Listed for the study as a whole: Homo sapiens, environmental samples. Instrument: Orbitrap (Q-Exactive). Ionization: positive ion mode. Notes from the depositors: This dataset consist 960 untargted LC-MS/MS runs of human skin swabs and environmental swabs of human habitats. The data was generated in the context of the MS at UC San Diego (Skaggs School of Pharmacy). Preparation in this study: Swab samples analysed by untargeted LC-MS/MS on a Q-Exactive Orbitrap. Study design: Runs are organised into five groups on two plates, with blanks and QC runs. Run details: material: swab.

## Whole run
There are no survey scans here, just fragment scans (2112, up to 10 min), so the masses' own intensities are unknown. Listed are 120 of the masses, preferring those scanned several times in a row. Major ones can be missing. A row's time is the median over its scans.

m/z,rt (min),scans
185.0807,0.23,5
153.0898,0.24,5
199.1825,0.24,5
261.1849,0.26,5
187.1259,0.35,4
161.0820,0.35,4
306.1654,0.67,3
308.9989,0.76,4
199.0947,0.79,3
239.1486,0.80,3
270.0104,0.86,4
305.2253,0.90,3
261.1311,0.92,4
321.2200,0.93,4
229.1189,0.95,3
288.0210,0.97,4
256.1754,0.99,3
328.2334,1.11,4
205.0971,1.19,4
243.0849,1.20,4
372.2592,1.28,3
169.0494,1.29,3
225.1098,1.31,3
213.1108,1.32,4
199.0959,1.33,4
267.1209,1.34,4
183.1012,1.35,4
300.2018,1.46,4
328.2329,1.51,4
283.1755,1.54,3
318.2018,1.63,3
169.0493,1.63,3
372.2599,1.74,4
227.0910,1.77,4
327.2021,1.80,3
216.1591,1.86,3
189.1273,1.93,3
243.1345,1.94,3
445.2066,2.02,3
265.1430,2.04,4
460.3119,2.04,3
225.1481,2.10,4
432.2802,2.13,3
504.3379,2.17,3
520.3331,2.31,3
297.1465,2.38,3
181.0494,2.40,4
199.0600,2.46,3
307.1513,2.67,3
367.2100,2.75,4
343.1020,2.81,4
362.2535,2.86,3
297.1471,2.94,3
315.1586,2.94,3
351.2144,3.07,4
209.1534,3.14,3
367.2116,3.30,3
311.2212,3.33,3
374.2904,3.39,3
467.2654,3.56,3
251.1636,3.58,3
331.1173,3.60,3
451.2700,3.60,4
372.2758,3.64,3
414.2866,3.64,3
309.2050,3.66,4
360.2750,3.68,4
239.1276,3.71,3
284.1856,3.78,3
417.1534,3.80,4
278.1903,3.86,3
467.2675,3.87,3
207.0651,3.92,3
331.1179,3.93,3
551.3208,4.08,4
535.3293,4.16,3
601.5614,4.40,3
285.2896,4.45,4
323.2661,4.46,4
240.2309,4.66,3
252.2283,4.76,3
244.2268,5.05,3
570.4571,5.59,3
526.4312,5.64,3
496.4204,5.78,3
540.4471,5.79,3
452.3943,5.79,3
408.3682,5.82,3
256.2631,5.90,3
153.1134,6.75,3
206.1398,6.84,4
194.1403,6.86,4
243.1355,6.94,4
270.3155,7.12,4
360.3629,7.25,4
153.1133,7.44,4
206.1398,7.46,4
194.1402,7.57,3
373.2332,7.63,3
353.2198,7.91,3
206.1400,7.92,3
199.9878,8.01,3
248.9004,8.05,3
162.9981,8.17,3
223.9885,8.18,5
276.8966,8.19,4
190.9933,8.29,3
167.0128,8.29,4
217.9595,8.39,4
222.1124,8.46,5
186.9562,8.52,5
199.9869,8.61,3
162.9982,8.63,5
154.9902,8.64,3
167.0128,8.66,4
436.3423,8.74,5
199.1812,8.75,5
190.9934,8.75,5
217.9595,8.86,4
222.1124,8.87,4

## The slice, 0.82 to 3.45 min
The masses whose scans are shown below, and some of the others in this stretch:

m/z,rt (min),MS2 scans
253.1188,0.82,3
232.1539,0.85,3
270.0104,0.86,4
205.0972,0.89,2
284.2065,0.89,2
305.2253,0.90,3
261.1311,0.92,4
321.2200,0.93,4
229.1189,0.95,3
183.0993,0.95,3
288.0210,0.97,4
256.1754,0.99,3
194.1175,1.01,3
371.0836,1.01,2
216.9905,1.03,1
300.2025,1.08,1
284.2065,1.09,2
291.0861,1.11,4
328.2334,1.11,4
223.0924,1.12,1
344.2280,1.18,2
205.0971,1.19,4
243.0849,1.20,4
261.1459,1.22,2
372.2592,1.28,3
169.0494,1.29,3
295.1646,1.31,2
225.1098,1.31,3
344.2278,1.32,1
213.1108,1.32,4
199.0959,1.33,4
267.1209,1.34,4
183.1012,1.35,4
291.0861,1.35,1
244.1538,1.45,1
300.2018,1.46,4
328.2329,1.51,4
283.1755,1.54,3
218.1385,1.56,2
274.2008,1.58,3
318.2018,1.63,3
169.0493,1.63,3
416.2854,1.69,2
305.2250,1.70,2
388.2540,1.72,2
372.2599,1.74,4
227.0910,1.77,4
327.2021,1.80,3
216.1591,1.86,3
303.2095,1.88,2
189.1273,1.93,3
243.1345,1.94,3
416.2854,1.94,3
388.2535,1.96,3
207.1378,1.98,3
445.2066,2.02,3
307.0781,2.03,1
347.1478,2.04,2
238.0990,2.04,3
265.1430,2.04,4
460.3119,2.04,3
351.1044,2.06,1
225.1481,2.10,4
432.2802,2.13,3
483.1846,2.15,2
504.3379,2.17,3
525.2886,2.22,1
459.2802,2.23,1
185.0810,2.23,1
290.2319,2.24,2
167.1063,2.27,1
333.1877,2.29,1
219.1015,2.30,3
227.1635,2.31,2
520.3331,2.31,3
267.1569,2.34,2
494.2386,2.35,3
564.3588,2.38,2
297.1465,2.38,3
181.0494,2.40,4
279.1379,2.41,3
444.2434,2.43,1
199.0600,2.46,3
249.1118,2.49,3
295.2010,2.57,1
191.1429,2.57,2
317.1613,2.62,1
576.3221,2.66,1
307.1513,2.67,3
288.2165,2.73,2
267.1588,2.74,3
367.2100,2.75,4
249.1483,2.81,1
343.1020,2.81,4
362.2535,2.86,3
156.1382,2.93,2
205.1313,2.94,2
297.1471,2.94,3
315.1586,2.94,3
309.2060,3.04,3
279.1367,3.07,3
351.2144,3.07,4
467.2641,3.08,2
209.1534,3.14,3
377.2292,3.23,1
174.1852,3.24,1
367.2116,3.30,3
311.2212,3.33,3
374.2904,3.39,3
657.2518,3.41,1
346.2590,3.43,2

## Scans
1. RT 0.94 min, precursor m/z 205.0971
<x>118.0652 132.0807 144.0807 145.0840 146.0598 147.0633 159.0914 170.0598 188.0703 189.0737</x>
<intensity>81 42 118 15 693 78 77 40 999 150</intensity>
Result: C11H12N2O2, seen as [M+H]+. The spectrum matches Tryptophan, NC(Cc1c[nH]c2ccccc12)C(=O)O (MSI level 2). The spectrum does not separate it from O=C(O)CNCc1c[nH]c2ccccc12.
Annotated peaks: m/z 118.0652 C8H8N+ | m/z 132.0807 C9H10N+ | m/z 144.0807 C10H10N+ | m/z 146.0598 C9H8NO+ | m/z 159.0914 C10H11N2+ | m/z 170.0598 C11H8NO+ | m/z 188.0703 C11H10NO2+

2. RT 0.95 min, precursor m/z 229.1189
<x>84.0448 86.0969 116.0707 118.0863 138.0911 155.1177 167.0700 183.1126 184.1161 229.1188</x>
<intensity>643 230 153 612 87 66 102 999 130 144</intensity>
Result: [M+H]+ of C10H16N2O4. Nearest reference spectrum Pyroglutamylvaline, CC(C)C(NC(=O)C1CCC(=O)N1)C(=O)O; the fit is partial, so an isomer is as likely.
Annotated peaks: m/z 84.0448 C4H6NO+ | m/z 86.0969 C5H12N+ | m/z 116.0707 C5H10NO2+ | m/z 118.0863 C5H12NO2+ | m/z 138.0911 C8H12NO+ | m/z 155.1177 C8H15N2O+ | m/z 183.1126 C9H15N2O2+ | m/z 229.1188 precursor

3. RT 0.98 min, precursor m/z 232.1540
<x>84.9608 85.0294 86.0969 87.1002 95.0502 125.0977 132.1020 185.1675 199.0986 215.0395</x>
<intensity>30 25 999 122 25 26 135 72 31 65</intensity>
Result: Ion formula C11H22NO4+; adduct and structure open. Confidence 1.00. Likely class: Carboxylic acids and derivatives.
Annotated peaks: m/z 86.0969 C5H12N+ | m/z 132.1020 C6H14NO2+

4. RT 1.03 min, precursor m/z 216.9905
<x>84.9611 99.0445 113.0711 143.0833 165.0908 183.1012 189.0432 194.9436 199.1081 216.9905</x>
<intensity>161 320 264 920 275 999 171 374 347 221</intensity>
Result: Formula: undetermined. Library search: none.

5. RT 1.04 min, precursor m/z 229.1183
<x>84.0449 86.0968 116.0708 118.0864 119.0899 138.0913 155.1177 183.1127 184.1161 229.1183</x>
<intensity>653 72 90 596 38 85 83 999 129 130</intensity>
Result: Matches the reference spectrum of Pyroglutamylvaline. Formula C10H16N2O4, ion [M+H]+, structure CC(C)C(NC(=O)C1CCC(=O)N1)C(=O)O.
Annotated peaks: m/z 84.0449 C4H6NO+ | m/z 86.0968 C5H12N+ | m/z 116.0708 C5H10NO2+ | m/z 118.0864 C5H12NO2+ | m/z 138.0913 C8H12NO+ | m/z 155.1177 C8H15N2O+ | m/z 183.1127 C9H15N2O2+ | m/z 229.1183 precursor

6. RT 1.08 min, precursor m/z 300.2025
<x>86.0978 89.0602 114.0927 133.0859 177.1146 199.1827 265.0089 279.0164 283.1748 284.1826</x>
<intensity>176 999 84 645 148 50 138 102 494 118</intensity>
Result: Tentatively Hexaethylene glycol, OCCOCCOCCOCCOCCOCCO (C12H26O7, [M+NH4]+). This scan alone may not settle the call. Confidence 0.51.
Chance of each structure for C12H26O7 [M+NH4]+: Hexaethylene glycol, OCCOCCOCCOCCOCCOCCO 51% | none of these 49%
Annotated peaks: m/z 89.0602 C4H9O2+ | m/z 133.0859 C6H13O3+ | m/z 283.1748 C12H27O7+

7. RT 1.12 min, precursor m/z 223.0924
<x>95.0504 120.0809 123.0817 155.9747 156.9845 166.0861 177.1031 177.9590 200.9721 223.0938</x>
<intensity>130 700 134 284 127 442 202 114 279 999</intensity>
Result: Formula: undetermined. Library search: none.

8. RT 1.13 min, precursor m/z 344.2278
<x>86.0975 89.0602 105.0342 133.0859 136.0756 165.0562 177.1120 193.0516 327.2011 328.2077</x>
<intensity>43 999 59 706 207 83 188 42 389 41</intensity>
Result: Ion formula C14H34NO8+; adduct and structure open. Confidence 1.00. Likely class: Organooxygen compounds.
Annotated peaks: m/z 89.0602 C4H9O2+ | m/z 105.0342 C7H5O+ | m/z 133.0859 C6H13O3+ | m/z 177.1120 C8H17O4+ | m/z 327.2011 C14H31O8+

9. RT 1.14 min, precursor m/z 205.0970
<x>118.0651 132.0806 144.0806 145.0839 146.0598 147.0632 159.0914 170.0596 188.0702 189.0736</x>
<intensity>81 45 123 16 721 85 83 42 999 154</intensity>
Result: Tryptophan, C11H12N2O2, [M+H]+, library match (level 2). SMILES NC(Cc1c[nH]c2ccccc12)C(=O)O The spectrum does not separate it from O=C(O)CNCc1c[nH]c2ccccc12. Belongs to Indoles and derivatives.
Annotated peaks: m/z 118.0651 C8H8N+ | m/z 132.0806 C9H10N+ | m/z 144.0806 C10H10N+ | m/z 146.0598 C9H8NO+ | m/z 159.0914 C10H11N2+ | m/z 170.0596 C11H8NO+ | m/z 188.0702 C11H10NO2+

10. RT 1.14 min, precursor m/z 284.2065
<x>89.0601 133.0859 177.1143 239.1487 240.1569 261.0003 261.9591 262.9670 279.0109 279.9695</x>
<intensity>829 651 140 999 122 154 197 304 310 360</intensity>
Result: Likely formula C12H26O6 ([M+NH4]+, ion C12H30NO6+). Confidence 0.91. Likely class: Organooxygen compounds.
Annotated peaks: m/z 89.0601 C4H9O2+ | m/z 133.0859 C6H13O3+ | m/z 239.1487 C10H23O6+

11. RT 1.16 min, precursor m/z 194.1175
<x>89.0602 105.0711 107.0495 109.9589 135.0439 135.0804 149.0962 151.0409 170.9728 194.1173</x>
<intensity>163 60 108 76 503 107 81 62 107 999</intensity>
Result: Ion formula C11H16NO2+; adduct and structure open. Confidence 1.00.
Annotated peaks: m/z 107.0495 C7H7O+ | m/z 135.0439 C8H7O2+ | m/z 135.0804 C9H11O+ | m/z 149.0962 C10H13O+ | m/z 194.1173 precursor

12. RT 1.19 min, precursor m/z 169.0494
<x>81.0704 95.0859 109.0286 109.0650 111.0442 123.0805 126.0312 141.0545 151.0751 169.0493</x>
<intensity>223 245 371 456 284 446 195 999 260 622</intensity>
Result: Ion formula C8H9O4+; adduct and structure open. Confidence 1.00.
Annotated peaks: m/z 81.0704 C6H9+ | m/z 109.0286 C6H5O2+ | m/z 111.0442 C6H7O2+ | m/z 126.0312 C6H6O3+• | m/z 141.0545 C7H9O3+ | m/z 169.0493 precursor

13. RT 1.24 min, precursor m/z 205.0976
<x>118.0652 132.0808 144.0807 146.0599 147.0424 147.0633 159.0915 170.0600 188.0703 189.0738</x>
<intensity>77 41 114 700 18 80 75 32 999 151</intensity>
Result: Neutral formula C11H12N2O2 ([M+H]+); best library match Tryptophan, SMILES OC(=O)C(N)Cc1c[nH]c2ccccc12. Ambiguous: O=C(O)CNCc1c[nH]c2ccccc12 fits too. Compound class: Organoheterocyclic compounds > Indoles and derivatives.
Annotated peaks: m/z 118.0652 C8H8N+ | m/z 132.0808 C9H10N+ | m/z 144.0807 C10H10N+ | m/z 146.0599 C9H8NO+ | m/z 159.0915 C10H11N2+ | m/z 170.0600 C11H8NO+ | m/z 188.0703 C11H10NO2+

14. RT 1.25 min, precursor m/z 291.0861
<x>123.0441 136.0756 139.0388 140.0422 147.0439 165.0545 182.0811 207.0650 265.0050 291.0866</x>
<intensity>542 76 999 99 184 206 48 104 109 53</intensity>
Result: Neutral formula C15H14O6 ([M+H]+); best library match epicatechin, SMILES C1(O)Cc2c(O)cc(O)cc2OC1c1ccc(O)c(O)c1. The isomer 3`,4,4`,5,7-Pentahydroxyflavan (Oc1cc(O)c2c(c1)OC(c1ccc(O)c(O)c1)CC2O) fits about as well. Class: Phenylpropanoids and polyketides > Flavonoids.
Annotated peaks: m/z 123.0441 C7H7O2+ | m/z 139.0388 C7H7O3+ | m/z 147.0439 C9H7O2+ | m/z 165.0545 C9H9O3+ | m/z 207.0650 C11H11O4+ | m/z 291.0866 precursor

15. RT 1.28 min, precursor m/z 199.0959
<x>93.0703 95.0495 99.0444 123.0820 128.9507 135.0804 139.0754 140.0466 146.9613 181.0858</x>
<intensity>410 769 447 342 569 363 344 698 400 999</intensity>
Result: Likely formula C10H14O4 ([M+H]+, ion C10H15O4+). Confidence 0.92.
Annotated peaks: m/z 93.0703 C7H9+ | m/z 95.0495 C6H7O+ | m/z 99.0444 C5H7O2+ | m/z 135.0804 C9H11O+ | m/z 139.0754 C8H11O2+ | m/z 140.0466 C7H8O3+• | m/z 181.0858 C10H13O3+

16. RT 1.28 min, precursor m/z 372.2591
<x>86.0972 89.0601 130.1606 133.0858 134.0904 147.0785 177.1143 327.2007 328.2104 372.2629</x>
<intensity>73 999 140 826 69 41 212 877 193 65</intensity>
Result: Ion formula C16H38NO8+; adduct and structure open. Confidence 0.99. Likely class: Organooxygen compounds.
Annotated peaks: m/z 89.0601 C4H9O2+ | m/z 133.0858 C6H13O3+ | m/z 177.1143 C11H15NO+• | m/z 327.2007 C14H31O8+ | m/z 372.2629 precursor

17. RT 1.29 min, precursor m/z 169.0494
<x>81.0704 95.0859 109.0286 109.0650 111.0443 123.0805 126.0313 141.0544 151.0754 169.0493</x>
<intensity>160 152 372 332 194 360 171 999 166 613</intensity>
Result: Likely formula C8H8O4 ([M+H]+, ion C8H9O4+). Confidence 0.95.
Chance of each structure for C8H8O4 [M+H]+: 2,6-Dimethoxyquinone, COC1=CC(=O)C=C(OC)C1=O 18% | 2,5-Dimethoxy-1,4-benzoquinone, COC1=CC(=O)C(OC)=CC1=O 14% | 4,5-dimethoxycyclohexa-3,5-diene-1,2-dione, COC1=CC(=O)C(=O)C=C1OC 5% | 3,5-dimethoxycyclohexa-3,5-diene-1,2-dione, COC1=CC(=O)C(=O)C(OC)=C1 4% | none of these 59%
Annotated peaks: m/z 81.0704 C6H9+ | m/z 109.0286 C6H5O2+ | m/z 111.0443 C6H7O2+ | m/z 126.0313 C6H6O3+• | m/z 141.0544 C7H9O3+ | m/z 169.0493 precursor

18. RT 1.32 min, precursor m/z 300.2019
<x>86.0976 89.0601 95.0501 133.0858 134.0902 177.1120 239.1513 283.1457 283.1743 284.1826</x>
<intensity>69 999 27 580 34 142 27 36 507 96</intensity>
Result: Best structure, with high confidence: Hexaethylene glycol, OCCOCCOCCOCCOCCOCCO (C12H26O7, [M+NH4]+). Confidence 0.93.
Chance of each structure for C12H26O7 [M+NH4]+: Hexaethylene glycol, OCCOCCOCCOCCOCCOCCO 93% | none of these 7%
Annotated peaks: m/z 89.0601 C4H9O2+ | m/z 133.0858 C6H13O3+ | m/z 283.1743 C12H27O7+

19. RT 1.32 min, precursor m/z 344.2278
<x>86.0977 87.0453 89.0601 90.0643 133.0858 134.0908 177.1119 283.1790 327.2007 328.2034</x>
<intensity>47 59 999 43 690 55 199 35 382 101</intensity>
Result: Best structure, with high confidence: heptaethylene glycol, OCCOCCOCCOCCOCCOCCOCCO (C14H30O8, [M+NH4]+). Confidence 0.96. Likely class: Organooxygen compounds.
Chance of each structure for C14H30O8 [M+NH4]+: heptaethylene glycol, OCCOCCOCCOCCOCCOCCOCCO 96% | none of these 4%
Annotated peaks: m/z 89.0601 C4H9O2+ | m/z 133.0858 C6H13O3+ | m/z 177.1119 C8H17O4+ | m/z 327.2007 C14H31O8+

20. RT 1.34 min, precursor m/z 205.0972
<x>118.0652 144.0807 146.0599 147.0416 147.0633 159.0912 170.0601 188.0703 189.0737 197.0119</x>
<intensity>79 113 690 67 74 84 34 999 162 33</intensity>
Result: Neutral formula C11H12N2O2 ([M+H]+); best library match Tryptophan, SMILES NC(Cc1c[nH]c2ccccc12)C(=O)O. Alternative with the same formula: O=C(O)CNCc1c[nH]c2ccccc12. Class: Indoles and derivatives.
Annotated peaks: m/z 118.0652 C8H8N+ | m/z 144.0807 C10H10N+ | m/z 146.0599 C9H8NO+ | m/z 159.0912 C10H11N2+ | m/z 170.0601 C11H8NO+ | m/z 188.0703 C11H10NO2+

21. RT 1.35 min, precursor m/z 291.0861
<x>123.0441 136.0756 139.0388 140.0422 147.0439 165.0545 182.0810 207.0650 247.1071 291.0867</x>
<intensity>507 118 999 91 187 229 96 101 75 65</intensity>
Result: epicatechin, C15H14O6, [M+H]+, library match (level 2). SMILES c1(O)cc(C2Oc3cc(O)cc(O)c3CC2O)ccc1O Could also be 3`,4,4`,5,7-Pentahydroxyflavan (Oc1cc(O)c2c(c1)OC(c1ccc(O)c(O)c1)CC2O).
Annotated peaks: m/z 123.0441 C7H7O2+ | m/z 139.0388 C7H7O3+ | m/z 147.0439 C9H7O2+ | m/z 165.0545 C9H9O3+ | m/z 207.0650 C11H11O4+ | m/z 291.0867 precursor

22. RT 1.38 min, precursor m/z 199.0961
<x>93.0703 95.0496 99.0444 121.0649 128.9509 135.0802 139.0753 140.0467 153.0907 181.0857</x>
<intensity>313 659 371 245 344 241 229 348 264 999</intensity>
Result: Likely formula C10H14O4 ([M+H]+, ion C10H15O4+). Confidence 0.93.
Annotated peaks: m/z 93.0703 C7H9+ | m/z 95.0496 C6H7O+ | m/z 99.0444 C5H7O2+ | m/z 121.0649 C8H9O+ | m/z 135.0802 C9H11O+ | m/z 139.0753 C8H11O2+ | m/z 140.0467 C7H8O3+• | m/z 153.0907 C9H13O2+ | m/z 181.0857 C10H13O3+

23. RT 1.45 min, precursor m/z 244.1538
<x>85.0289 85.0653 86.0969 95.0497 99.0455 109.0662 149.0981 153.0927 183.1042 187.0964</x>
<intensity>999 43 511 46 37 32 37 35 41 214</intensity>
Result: Ion formula C12H22NO4+; adduct and structure open. Confidence 0.98.
Annotated peaks: m/z 85.0289 C4H5O2+ | m/z 85.0653 C5H9O+ | m/z 86.0969 C5H12N+ | m/z 95.0497 C6H7O+ | m/z 187.0964 C9H15O4+

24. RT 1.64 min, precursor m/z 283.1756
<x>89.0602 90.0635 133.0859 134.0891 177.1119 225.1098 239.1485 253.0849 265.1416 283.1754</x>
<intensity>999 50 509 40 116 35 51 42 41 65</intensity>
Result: This mass peaks at the same time as that of scan 18, and the two masses fit one molecule, C12H26O7, as [M+NH4]+ there and [M+H]+ here. Neutral formula C12H26O7 ([M+H]+); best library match Hexaethylene glycol, SMILES OCCOCCOCCOCCOCCOCCO.
Annotated peaks: m/z 89.0602 C4H9O2+ | m/z 133.0859 C6H13O3+ | m/z 177.1119 C8H17O4+ | m/z 239.1485 C10H23O6+ | m/z 283.1754 precursor

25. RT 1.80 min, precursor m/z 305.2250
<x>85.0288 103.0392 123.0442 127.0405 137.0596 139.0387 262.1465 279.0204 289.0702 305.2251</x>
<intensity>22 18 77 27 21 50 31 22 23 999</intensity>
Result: Low-mass fragments fit 103.0392 C4H7O3+, 85.0288 C4H5O2+. Formula: undetermined. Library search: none.

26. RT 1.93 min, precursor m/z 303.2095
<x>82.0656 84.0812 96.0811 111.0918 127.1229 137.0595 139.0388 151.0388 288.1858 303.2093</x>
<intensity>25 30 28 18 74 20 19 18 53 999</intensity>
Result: Low-mass fragments fit 127.1229 C7H15N2+, 111.0918 C6H11N2+, 96.0811 C6H10N+, 84.0812 C5H10N+, 82.0656 C5H8N+. Often a marker: 84.0812 (lysine or pipecolate immonium); isomers are possible. Candidate ion formulas, none certain: C15H31N2O2S+ 0.13. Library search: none.

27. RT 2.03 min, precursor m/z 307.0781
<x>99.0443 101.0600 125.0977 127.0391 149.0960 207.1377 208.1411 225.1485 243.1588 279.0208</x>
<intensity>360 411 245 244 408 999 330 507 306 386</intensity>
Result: Low-mass fragments fit 127.0391 C6H7O3+, 101.0600 C5H9O2+, 99.0443 C5H7O2+. Formula: undetermined. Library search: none.

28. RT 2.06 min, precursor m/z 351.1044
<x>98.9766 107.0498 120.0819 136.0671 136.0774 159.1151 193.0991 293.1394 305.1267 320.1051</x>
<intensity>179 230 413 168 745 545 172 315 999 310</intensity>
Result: Low-mass fragments fit 107.0498 C7H7O+. Formula: undetermined. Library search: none.

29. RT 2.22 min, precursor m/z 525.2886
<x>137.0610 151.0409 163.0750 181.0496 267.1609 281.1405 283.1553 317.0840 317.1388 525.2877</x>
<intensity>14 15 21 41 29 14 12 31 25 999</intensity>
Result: Ion formula C22H46NaO12+; adduct and structure open. Another ion of the same compound would help confirm this.

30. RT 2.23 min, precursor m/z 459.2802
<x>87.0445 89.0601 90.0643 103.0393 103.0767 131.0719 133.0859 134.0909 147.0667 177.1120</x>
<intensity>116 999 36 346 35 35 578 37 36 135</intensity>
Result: [M+H]+ of C20H42O11, probably decaethylene glycol, OCCOCCOCCOCCOCCOCCOCCOCCOCCOCCO. Confidence 0.79. Likely class: Organooxygen compounds.
Chance of each structure for C20H42O11 [M+H]+: decaethylene glycol, OCCOCCOCCOCCOCCOCCOCCOCCOCCOCCO 79% | none of these 21%
Annotated peaks: m/z 87.0445 C4H7O2+ | m/z 89.0601 C4H9O2+ | m/z 103.0393 C4H7O3+ | m/z 133.0859 C6H13O3+ | m/z 177.1120 C8H17O4+

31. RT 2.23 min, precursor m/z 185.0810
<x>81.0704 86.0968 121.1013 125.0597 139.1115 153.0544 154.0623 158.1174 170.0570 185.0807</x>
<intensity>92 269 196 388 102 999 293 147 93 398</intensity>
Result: Neutral losses: CH4O to 153.0544, C2H4O2 to 125.0597. Low-mass fragments fit 125.0597 C7H9O2+, 81.0704 C6H9+. Formula: undetermined. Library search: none.

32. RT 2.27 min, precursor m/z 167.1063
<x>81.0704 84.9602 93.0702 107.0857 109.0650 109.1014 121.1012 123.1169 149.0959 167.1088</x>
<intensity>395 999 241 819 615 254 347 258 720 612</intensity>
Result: Neutral losses: H2O to 149.0959, CO2 to 123.1169, CH2O2 to 121.1012, C2H4O2 to 107.0857. Low-mass fragments fit 123.1169 C9H15+, 121.1012 C9H13+, 109.1014 C8H13+, 109.0650 C7H9O+, 107.0857 C8H11+, 93.0702 C7H9+, 81.0704 C6H9+. Formula: undetermined. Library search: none.

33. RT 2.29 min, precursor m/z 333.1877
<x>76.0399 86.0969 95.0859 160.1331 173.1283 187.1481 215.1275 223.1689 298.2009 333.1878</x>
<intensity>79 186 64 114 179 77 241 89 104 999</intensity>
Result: Low-mass fragments fit 95.0859 C7H11+, 86.0969 C5H12N+, 76.0399 C2H6NO2+. Often a marker: 86.0969 (leucine or isoleucine immonium); isomers are possible. Formula: undetermined. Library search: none.

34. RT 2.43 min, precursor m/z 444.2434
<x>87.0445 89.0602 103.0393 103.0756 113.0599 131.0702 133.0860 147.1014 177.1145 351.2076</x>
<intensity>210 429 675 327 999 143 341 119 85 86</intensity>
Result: Tentative composition C18H38NO11+. Confidence 0.63.
Annotated peaks: m/z 87.0445 C4H7O2+ | m/z 89.0602 C4H9O2+ | m/z 103.0393 C4H7O3+ | m/z 103.0756 C5H11O2+ | m/z 113.0599 C6H9O2+ | m/z 131.0702 C6H11O3+ | m/z 133.0860 C6H13O3+ | m/z 147.1014 C7H15O3+

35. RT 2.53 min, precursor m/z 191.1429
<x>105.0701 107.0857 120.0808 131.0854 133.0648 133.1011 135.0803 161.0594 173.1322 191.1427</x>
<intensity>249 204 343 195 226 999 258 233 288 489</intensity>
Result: Neutral losses: H2O to 173.1322, C4H8 to 135.0803. Low-mass fragments fit 173.1322 C13H17+, 133.1011 C10H13+, 131.0854 C10H11+, 120.0808 C8H10N+, 107.0857 C8H11+, 105.0701 C8H9+. Often a marker: 120.0808 (phenylalanine immonium); isomers are possible. Formula: undetermined. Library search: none.

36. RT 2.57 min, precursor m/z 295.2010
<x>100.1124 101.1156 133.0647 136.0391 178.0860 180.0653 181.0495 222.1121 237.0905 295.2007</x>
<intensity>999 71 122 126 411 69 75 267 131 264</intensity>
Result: Tentatively Proparacaine, CCCOc1ccc(C(=O)OCCN(CC)CC)cc1N (C16H26N2O3, [M+H]+). Confidence 0.58. Likely class: Benzene and substituted derivatives.
Chance of each structure for C16H26N2O3 [M+H]+: Proparacaine, CCCOc1ccc(C(=O)OCCN(CC)CC)cc1N 58% | Propoxycaine, CCCOc1cc(N)ccc1C(=O)OCCN(CC)CC 29% | 2-(diethylamino)ethyl 4-amino-3-propoxybenzoate, CCCOc1cc(C(=O)OCCN(CC)CC)ccc1N 4% | none of these 9%
Annotated peaks: m/z 100.1124 C6H14N+ | m/z 133.0647 C9H9O+ | m/z 136.0391 C7H6NO2+ | m/z 178.0860 C10H12NO2+ | m/z 180.0653 C9H10NO3+ | m/z 222.1121 C12H16NO3+ | m/z 295.2007 precursor

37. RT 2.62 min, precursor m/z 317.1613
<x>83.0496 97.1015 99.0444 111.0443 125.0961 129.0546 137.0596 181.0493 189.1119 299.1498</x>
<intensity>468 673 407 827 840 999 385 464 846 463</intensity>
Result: Tentative composition C16H21N4O3+. The call may need more than this one scan. Confidence 0.66.
Annotated peaks: m/z 83.0496 C5H7O+ | m/z 97.1015 C7H13+ | m/z 99.0444 C5H7O2+ | m/z 111.0443 C6H7O2+ | m/z 125.0961 C8H13O+ | m/z 129.0546 C6H9O3+ | m/z 137.0596 C8H9O2+ | m/z 181.0493 C7H7N3O3+• | m/z 299.1498 C16H19N4O2+

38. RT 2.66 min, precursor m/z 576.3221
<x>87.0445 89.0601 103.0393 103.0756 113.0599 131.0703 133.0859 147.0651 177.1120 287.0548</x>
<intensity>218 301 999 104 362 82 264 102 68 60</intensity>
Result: Tentative composition C24H50NO14+. The call may need more than this one scan. Confidence 0.57.
Chance of each structure for C24H46O14 [M+NH4]+: O=C(O)CCOCCOCCOCCOCCOCCOCCOCCOCCOCCOCCC(=O)O 13% | COC(=O)COCCOCCOCCOCCOCCOCCOCCOCCOCCOCC(=O)OC 12% | none of these 75%
Annotated peaks: m/z 87.0445 C4H7O2+ | m/z 89.0601 C4H9O2+ | m/z 103.0393 C4H7O3+ | m/z 103.0756 C5H11O2+ | m/z 113.0599 C6H9O2+ | m/z 131.0703 C6H11O3+ | m/z 133.0859 C6H13O3+ | m/z 147.0651 C6H11O4+ | m/z 177.1120 C8H17O4+ | m/z 287.0548 C15H11O6+

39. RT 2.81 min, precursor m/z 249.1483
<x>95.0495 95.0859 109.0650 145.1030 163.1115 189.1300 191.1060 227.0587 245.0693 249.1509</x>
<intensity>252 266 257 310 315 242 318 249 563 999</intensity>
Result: Low-mass fragments fit 109.0650 C7H9O+, 95.0859 C7H11+, 95.0495 C6H7O+. Formula: undetermined. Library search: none.

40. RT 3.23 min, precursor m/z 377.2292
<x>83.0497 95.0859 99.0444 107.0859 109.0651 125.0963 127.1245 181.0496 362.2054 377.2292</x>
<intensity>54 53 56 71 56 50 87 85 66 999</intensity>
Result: Low-mass fragments fit 125.0963 C8H13O+, 109.0651 C7H9O+, 107.0859 C8H11+, 99.0444 C5H7O2+, 95.0859 C7H11+, 83.0497 C5H7O+. Formula: undetermined. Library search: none.

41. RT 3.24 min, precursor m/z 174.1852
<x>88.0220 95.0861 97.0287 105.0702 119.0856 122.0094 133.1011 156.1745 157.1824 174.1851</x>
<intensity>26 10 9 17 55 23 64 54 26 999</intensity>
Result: Tentative composition C10H24NO+.

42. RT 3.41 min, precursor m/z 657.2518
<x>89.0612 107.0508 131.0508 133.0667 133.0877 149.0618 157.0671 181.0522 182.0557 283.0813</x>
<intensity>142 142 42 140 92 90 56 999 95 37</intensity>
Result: Ion formula C34H41O13+; adduct and structure open. This scan alone may not settle the call. Much of the strong signal is not assigned to this ion.

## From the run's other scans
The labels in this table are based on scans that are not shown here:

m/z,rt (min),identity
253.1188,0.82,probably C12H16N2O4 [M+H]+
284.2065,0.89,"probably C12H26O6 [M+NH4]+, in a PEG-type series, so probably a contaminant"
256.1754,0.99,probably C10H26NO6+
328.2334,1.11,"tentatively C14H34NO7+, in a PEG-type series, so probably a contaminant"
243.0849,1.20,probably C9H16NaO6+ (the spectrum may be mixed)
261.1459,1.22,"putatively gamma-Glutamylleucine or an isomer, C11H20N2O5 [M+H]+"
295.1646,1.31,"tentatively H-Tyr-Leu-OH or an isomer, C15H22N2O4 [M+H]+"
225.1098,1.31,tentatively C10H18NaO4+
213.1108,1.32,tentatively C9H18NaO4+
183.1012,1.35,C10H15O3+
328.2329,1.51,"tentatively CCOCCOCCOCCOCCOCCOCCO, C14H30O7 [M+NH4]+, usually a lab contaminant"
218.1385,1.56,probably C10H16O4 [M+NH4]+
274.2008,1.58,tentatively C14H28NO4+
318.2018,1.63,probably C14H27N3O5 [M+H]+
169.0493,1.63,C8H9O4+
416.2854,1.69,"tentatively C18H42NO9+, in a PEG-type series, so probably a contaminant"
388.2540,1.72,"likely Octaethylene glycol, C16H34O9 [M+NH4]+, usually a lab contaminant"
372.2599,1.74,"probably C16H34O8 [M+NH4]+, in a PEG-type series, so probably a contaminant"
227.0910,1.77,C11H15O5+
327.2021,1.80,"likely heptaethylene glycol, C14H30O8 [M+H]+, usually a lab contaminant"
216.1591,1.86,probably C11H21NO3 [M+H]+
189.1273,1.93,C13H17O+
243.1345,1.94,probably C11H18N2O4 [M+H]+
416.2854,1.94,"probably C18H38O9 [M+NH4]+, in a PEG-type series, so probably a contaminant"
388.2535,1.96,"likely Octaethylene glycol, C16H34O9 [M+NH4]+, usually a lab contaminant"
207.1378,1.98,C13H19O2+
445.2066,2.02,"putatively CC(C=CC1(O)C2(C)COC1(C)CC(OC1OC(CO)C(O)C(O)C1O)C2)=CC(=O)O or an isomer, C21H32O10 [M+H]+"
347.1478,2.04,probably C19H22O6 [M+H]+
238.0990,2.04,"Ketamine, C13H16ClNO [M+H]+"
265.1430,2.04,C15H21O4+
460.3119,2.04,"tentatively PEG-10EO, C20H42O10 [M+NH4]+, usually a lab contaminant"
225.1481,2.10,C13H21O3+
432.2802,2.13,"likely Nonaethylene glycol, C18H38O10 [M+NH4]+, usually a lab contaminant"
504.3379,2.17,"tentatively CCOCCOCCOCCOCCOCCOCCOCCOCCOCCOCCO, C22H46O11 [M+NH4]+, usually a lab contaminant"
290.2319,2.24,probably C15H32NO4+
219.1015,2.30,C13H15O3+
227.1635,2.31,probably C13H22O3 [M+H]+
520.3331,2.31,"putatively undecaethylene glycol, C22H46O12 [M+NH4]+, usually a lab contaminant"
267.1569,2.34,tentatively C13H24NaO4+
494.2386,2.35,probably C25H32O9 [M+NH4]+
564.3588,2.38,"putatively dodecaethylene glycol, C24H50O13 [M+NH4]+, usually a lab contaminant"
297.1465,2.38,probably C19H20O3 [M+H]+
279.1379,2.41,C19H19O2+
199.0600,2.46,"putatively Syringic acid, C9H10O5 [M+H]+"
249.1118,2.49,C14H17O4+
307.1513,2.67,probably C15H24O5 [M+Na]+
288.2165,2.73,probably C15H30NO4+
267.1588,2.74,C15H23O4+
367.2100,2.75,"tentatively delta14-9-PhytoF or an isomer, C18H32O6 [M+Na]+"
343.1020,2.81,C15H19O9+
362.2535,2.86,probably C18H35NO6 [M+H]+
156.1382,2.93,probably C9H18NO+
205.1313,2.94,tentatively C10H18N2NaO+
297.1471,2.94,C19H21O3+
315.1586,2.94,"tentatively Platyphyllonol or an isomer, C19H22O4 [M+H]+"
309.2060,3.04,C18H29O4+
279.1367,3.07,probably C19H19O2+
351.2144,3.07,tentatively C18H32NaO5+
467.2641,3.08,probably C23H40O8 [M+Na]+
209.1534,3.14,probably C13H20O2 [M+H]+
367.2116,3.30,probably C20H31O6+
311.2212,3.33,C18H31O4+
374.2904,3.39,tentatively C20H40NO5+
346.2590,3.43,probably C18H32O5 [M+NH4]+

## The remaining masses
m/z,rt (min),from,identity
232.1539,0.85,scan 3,C11H22NO4+
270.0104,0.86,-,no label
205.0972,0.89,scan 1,"putatively Tryptophan or an isomer, C11H12N2O2 [M+H]+"
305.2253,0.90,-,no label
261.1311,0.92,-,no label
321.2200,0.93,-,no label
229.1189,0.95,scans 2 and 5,"putatively Pyroglutamylvaline, C10H16N2O4 [M+H]+"
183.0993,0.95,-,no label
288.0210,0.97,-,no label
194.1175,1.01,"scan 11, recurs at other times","C11H16NO2+ (perhaps background, or a peak's tail)"
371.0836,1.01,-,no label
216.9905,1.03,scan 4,no label
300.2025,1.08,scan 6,"tentatively Hexaethylene glycol, C12H26O7 [M+NH4]+, usually a lab contaminant"
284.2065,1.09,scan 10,"probably C12H26O6 [M+NH4]+, in a PEG-type series, so probably a contaminant"
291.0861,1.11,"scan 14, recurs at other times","putatively epicatechin or an isomer, C15H14O6 [M+H]+ (perhaps background, or a peak's tail)"
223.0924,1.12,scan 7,no label
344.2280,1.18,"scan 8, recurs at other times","C14H34NO8+ (perhaps background, or a peak's tail)"
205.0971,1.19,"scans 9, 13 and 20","putatively Tryptophan or an isomer, C11H12N2O2 [M+H]+"
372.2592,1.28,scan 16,"C16H38NO8+, in a PEG-type series, so probably a contaminant"
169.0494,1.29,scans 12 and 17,probably C8H8O4 [M+H]+
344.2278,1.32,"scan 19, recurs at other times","heptaethylene glycol, C14H30O8 [M+NH4]+, usually a lab contaminant (perhaps background, or a peak's tail)"
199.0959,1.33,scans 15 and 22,probably C10H14O4 [M+H]+
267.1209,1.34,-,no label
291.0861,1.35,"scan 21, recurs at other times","putatively epicatechin or an isomer, C15H14O6 [M+H]+ (perhaps background, or a peak's tail)"
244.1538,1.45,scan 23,C12H22NO4+
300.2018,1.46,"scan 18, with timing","probably [M+NH4]+ of the molecule that gives 283.1755 (putatively Hexaethylene glycol), usually a lab contaminant"
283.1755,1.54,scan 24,"putatively Hexaethylene glycol, C12H26O7 [M+H]+, usually a lab contaminant"
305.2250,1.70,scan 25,no label
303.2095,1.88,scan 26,no label
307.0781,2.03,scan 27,no label
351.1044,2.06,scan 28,no label
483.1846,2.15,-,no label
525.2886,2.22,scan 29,probably C22H46NaO12+
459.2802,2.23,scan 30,"likely decaethylene glycol, C20H42O11 [M+H]+, usually a lab contaminant"
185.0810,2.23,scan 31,no label
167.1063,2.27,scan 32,no label
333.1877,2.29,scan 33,no label
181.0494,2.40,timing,probably [M+H-H2O]+ of the molecule that gives 199.0600 (putatively Syringic acid)
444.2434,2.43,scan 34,tentatively C18H38NO11+
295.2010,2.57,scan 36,"tentatively Proparacaine, C16H26N2O3 [M+H]+"
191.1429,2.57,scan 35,no label
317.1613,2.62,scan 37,tentatively C16H21N4O3+
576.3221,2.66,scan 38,tentatively C24H50NO14+
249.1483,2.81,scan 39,no label
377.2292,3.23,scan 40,no label
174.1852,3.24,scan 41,tentatively C10H24NO+
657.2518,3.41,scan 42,probably C34H41O13+ (the spectrum may be mixed)

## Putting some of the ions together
- At 1.54 min, 2 masses probably come from one molecule, putatively Hexaethylene glycol (C12H26O7), usually a lab contaminant: 283.1755 [M+H]+ and 300.2018 [M+NH4]+.
- At 2.46 min, 2 masses probably come from one molecule, putatively Syringic acid (C9H10O5): 199.0600 [M+H]+ and 181.0494 [M+H-H2O]+.